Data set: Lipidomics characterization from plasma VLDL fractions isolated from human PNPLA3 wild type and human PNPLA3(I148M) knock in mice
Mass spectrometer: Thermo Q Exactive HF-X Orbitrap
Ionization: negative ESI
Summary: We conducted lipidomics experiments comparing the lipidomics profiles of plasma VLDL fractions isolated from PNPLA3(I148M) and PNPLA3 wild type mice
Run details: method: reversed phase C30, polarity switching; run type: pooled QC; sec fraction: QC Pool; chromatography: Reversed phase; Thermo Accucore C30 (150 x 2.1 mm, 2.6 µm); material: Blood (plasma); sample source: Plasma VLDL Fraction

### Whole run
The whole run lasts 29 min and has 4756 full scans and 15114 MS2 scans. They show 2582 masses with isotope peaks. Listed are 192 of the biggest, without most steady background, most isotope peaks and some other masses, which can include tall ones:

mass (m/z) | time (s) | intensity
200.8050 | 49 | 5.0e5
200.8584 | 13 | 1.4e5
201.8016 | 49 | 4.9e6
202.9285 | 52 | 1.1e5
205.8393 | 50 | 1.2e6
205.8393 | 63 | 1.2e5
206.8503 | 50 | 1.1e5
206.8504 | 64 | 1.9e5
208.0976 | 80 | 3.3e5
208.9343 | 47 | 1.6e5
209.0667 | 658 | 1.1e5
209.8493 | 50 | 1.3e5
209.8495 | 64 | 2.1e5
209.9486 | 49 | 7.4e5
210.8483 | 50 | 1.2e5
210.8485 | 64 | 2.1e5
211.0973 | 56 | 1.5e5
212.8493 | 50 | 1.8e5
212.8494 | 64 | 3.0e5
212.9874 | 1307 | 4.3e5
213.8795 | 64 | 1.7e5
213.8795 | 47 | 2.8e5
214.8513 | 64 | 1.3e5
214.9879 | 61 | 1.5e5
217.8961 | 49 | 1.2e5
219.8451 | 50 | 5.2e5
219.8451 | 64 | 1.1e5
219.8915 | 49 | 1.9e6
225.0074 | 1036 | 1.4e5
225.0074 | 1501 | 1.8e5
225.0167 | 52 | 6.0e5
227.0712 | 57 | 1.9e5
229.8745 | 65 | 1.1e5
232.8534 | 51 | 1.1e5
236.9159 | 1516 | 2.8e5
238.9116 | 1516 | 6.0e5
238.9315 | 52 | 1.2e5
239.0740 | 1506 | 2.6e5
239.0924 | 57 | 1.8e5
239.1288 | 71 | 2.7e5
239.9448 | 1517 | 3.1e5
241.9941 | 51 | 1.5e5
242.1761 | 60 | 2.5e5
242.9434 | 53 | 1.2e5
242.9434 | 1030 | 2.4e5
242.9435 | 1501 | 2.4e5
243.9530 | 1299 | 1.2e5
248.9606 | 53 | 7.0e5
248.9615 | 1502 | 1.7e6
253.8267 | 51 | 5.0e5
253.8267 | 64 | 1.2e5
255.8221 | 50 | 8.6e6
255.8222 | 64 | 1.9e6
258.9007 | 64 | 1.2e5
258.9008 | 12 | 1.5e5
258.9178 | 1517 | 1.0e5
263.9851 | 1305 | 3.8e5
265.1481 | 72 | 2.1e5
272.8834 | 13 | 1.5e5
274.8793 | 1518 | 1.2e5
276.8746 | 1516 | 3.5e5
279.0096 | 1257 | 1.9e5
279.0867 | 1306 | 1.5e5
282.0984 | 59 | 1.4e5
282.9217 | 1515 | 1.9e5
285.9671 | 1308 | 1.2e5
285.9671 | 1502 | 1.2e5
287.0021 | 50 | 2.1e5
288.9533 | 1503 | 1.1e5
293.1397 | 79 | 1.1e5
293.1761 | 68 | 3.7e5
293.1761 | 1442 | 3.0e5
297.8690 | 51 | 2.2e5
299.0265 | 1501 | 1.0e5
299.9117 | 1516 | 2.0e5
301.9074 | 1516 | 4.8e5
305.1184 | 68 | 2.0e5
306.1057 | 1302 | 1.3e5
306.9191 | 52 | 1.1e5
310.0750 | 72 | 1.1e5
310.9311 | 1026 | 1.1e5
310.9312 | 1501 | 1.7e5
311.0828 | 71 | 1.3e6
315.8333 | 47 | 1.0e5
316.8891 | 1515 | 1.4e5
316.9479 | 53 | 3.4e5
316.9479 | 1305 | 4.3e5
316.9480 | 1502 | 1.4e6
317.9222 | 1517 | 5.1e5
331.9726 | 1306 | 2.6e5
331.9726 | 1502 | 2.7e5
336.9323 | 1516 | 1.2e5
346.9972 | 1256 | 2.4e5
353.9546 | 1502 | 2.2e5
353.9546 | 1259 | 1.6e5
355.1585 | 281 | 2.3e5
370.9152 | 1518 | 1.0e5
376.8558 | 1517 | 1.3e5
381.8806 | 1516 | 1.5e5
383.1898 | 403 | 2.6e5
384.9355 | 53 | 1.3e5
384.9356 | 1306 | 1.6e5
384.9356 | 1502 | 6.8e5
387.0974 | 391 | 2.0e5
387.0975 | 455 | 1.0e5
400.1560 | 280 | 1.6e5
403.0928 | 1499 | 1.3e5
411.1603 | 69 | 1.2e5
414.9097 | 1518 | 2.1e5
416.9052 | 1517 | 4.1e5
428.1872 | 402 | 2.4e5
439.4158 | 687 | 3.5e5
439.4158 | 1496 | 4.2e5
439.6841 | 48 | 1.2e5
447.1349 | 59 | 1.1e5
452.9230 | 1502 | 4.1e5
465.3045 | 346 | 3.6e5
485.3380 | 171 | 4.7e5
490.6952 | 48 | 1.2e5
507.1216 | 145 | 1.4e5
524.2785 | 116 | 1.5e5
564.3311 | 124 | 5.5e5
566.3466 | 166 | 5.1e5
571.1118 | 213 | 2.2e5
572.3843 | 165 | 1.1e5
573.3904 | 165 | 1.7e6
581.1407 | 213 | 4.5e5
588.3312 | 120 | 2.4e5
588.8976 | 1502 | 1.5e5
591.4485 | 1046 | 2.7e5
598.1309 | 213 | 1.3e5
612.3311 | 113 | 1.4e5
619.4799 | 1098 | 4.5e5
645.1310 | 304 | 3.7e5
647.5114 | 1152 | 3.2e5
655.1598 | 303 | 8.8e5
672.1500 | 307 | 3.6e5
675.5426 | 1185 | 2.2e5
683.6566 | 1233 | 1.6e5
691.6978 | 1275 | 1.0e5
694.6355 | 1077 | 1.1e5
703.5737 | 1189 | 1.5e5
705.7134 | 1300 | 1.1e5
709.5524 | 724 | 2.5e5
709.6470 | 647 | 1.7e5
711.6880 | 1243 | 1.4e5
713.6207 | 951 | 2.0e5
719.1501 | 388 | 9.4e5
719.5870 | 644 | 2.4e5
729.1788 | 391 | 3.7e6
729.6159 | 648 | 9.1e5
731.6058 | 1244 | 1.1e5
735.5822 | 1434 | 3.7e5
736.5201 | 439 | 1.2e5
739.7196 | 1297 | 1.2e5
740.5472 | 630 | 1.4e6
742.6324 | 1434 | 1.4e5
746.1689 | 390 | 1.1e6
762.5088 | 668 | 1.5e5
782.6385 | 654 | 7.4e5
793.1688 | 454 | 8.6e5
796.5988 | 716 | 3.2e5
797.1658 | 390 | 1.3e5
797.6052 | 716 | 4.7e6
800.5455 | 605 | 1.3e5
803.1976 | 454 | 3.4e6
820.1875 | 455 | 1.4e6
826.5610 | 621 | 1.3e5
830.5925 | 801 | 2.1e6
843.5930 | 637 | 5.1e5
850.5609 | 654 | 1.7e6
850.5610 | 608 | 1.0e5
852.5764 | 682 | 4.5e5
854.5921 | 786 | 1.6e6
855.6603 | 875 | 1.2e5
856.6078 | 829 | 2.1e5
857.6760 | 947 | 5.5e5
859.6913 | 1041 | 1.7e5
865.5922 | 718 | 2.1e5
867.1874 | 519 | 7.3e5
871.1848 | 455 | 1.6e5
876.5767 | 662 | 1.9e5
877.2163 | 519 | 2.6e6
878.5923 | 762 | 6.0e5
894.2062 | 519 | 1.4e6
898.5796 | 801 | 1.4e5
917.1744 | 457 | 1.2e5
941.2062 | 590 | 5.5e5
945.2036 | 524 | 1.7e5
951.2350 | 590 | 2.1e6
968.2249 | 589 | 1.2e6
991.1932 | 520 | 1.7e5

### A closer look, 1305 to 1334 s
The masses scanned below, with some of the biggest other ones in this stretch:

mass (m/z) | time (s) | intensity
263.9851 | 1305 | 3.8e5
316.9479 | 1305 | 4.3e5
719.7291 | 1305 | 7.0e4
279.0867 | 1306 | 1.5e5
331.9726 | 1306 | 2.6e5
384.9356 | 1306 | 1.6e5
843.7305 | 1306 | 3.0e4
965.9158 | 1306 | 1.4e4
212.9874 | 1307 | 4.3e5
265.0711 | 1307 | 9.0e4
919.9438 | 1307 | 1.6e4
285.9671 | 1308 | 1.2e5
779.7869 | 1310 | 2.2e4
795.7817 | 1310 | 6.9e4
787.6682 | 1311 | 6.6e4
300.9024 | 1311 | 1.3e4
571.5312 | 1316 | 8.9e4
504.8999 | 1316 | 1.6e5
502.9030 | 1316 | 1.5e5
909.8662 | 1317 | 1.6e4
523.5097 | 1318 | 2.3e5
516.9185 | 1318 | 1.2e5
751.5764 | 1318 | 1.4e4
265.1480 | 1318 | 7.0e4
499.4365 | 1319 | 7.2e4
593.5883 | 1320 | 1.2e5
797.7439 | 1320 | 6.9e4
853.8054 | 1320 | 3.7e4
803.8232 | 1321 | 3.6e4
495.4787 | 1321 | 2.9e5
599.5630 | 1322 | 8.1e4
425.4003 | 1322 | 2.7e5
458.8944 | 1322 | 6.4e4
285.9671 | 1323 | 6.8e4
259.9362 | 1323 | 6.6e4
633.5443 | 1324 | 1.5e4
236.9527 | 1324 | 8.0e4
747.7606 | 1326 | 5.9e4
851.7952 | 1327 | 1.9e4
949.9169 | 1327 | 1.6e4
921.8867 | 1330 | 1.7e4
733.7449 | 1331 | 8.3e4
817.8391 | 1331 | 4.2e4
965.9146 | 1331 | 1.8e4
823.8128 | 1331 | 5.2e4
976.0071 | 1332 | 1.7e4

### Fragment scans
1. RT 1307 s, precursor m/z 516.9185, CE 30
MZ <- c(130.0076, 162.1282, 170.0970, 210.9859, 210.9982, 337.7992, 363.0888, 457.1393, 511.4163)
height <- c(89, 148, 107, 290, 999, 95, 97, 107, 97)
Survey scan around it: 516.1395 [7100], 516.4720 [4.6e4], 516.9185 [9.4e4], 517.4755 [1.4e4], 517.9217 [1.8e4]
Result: Not annotated.

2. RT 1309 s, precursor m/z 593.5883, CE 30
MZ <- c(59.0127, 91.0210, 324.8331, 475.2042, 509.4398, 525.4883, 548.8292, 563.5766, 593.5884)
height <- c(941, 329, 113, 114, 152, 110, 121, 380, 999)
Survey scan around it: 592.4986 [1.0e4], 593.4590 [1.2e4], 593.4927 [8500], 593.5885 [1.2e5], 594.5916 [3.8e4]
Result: Ion formula probably C39H77O3-.

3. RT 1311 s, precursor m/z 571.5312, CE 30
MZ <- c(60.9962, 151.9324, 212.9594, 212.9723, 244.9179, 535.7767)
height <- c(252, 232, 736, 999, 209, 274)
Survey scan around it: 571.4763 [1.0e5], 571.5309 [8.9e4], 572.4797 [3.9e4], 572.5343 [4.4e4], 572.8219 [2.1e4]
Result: Likely inorganic or metal-containing ion. The spectrum may be mixed.

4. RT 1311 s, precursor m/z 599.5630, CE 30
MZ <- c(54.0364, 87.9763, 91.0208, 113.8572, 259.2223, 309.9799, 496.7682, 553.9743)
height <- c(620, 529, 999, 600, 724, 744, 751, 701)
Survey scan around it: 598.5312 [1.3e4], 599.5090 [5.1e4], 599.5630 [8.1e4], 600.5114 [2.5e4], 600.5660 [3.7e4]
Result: Likely inorganic or metal-containing ion.

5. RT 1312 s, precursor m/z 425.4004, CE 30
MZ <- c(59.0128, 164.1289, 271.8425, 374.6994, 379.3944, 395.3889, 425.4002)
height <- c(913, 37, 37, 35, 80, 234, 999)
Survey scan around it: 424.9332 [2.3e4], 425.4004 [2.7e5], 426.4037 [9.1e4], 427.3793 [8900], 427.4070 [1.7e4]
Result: Ion formula C27H53O3-; adduct and structure open.
Fragment ions: 59.0128 C2H3O2-; 379.3944 C26H51O- (loss of CH2O2); 395.3889 C26H51O2- (loss of CH2O); 425.4002 C27H53O3- (precursor)

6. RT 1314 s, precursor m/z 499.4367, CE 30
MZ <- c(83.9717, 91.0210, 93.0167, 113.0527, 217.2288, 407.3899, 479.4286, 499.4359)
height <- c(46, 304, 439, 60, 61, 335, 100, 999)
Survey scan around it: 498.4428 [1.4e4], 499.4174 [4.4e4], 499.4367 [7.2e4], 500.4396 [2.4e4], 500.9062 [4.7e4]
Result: Ion formula C30H59O5-; adduct and structure open. This ion alone may not settle the call.

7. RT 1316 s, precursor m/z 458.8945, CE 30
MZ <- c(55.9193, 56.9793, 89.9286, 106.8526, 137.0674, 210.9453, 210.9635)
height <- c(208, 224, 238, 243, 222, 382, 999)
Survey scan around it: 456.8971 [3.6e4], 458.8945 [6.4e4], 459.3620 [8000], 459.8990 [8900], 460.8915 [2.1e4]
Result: Likely inorganic or metal-containing ion.

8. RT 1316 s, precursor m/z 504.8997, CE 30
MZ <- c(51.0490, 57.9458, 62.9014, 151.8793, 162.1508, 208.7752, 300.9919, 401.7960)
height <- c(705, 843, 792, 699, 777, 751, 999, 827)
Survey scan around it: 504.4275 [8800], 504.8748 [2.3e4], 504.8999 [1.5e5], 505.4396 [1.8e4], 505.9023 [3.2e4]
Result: Likely inorganic or metal-containing ion.

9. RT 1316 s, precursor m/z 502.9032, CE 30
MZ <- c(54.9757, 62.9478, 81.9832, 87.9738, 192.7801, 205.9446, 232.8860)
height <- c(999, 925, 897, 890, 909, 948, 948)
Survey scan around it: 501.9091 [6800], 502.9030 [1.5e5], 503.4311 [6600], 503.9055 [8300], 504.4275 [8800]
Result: Likely inorganic or metal-containing ion.

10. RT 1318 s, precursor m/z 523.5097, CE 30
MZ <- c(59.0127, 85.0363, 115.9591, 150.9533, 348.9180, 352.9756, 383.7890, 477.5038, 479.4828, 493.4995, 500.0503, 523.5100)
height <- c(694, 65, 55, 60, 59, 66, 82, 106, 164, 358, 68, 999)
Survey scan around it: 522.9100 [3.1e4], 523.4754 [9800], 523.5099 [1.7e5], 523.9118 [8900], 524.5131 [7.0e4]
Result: Ion formula C34H67O3-; adduct and structure open.

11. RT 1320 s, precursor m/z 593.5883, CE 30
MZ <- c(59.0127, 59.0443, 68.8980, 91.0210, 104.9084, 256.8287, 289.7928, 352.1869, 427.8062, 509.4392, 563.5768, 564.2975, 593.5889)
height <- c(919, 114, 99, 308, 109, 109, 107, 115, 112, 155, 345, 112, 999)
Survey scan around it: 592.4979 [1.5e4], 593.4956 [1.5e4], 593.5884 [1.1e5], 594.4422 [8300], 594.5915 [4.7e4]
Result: Ion formula probably C39H77O3-.

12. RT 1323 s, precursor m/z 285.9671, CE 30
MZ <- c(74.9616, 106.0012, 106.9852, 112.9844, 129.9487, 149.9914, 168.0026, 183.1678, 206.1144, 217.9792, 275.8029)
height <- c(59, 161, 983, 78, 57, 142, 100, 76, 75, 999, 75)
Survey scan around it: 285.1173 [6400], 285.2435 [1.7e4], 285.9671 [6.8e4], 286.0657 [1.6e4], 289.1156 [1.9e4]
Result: Likely inorganic or metal-containing ion.

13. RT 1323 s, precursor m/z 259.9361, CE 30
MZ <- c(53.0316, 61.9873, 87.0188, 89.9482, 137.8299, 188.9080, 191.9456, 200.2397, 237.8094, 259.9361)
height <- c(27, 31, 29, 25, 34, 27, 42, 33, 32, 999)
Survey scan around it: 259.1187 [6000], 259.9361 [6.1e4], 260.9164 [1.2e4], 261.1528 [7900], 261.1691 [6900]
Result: Likely inorganic or metal-containing ion.

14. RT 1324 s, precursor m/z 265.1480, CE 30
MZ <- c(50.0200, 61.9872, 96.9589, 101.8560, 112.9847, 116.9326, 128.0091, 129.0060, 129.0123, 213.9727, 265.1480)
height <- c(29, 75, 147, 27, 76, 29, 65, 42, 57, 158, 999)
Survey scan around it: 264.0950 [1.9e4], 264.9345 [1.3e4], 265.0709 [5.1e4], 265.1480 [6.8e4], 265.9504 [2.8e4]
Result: Ion formula C12H25O4S-; adduct and structure open. The spectrum may be mixed.

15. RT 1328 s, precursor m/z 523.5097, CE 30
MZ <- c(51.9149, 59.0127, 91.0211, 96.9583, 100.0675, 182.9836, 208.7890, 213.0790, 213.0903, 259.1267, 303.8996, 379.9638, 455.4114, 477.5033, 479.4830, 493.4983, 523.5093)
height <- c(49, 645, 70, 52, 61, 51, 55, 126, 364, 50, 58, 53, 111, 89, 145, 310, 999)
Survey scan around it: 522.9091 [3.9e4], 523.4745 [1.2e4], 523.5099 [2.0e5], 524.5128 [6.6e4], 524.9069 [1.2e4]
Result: Ion formula probably C34H67O3-.
Fragment ions: 59.0127 C2H3O2-; 477.5033 C33H65O- (loss of CH2O2); 479.4830 C32H63O2- (loss of C2H4O); 493.4983 C33H65O2- (loss of CH2O); 523.5093 C34H67O3- (precursor)

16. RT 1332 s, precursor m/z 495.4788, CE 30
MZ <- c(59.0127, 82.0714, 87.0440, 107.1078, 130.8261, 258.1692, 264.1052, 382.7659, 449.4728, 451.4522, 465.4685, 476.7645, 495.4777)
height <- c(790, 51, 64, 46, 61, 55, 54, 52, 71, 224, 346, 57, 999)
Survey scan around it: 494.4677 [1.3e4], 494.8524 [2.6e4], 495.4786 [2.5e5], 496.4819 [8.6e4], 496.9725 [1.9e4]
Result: Ion formula C32H63O3-; adduct and structure open.

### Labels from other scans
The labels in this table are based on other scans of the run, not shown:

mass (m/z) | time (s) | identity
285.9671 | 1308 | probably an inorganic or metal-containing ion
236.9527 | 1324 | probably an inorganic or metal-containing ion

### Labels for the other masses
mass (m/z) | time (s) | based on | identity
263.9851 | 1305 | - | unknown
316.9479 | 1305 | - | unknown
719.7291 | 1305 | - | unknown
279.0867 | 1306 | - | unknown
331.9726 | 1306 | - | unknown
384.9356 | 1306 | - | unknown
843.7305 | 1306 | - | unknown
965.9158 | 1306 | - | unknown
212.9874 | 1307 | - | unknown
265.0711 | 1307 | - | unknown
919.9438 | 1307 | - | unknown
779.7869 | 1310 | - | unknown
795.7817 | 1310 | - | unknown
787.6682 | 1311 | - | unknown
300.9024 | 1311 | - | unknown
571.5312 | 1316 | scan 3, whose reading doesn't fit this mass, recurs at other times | unknown (perhaps background, or a peak's tail)
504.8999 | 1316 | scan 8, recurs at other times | probably an inorganic or metal-containing ion (perhaps background, or a peak's tail)
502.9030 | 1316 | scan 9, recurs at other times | probably an inorganic or metal-containing ion (perhaps background, or a peak's tail)
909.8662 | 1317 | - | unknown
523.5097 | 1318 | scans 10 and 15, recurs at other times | probably C34H67O3- (perhaps background, or a peak's tail)
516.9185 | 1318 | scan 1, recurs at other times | unknown (perhaps background, or a peak's tail)
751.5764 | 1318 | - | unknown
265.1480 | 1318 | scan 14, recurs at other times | probably C12H25O4S- (the spectrum may be mixed) (perhaps background, or a peak's tail)
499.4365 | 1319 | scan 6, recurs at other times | probably C30H59O5- (perhaps background, or a peak's tail)
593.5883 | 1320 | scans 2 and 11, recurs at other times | tentatively C39H77O3- (perhaps background, or a peak's tail)
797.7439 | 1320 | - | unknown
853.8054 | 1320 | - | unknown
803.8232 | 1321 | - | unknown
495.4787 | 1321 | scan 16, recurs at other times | probably C32H63O3- (perhaps background, or a peak's tail)
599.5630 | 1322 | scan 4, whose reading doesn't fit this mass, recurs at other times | unknown (perhaps background, or a peak's tail)
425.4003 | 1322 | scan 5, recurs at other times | C27H53O3- (perhaps background, or a peak's tail)
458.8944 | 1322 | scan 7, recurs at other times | probably an inorganic or metal-containing ion (perhaps background, or a peak's tail)
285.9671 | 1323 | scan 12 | probably an inorganic or metal-containing ion
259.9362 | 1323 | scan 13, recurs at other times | probably an inorganic or metal-containing ion (perhaps background, or a peak's tail)
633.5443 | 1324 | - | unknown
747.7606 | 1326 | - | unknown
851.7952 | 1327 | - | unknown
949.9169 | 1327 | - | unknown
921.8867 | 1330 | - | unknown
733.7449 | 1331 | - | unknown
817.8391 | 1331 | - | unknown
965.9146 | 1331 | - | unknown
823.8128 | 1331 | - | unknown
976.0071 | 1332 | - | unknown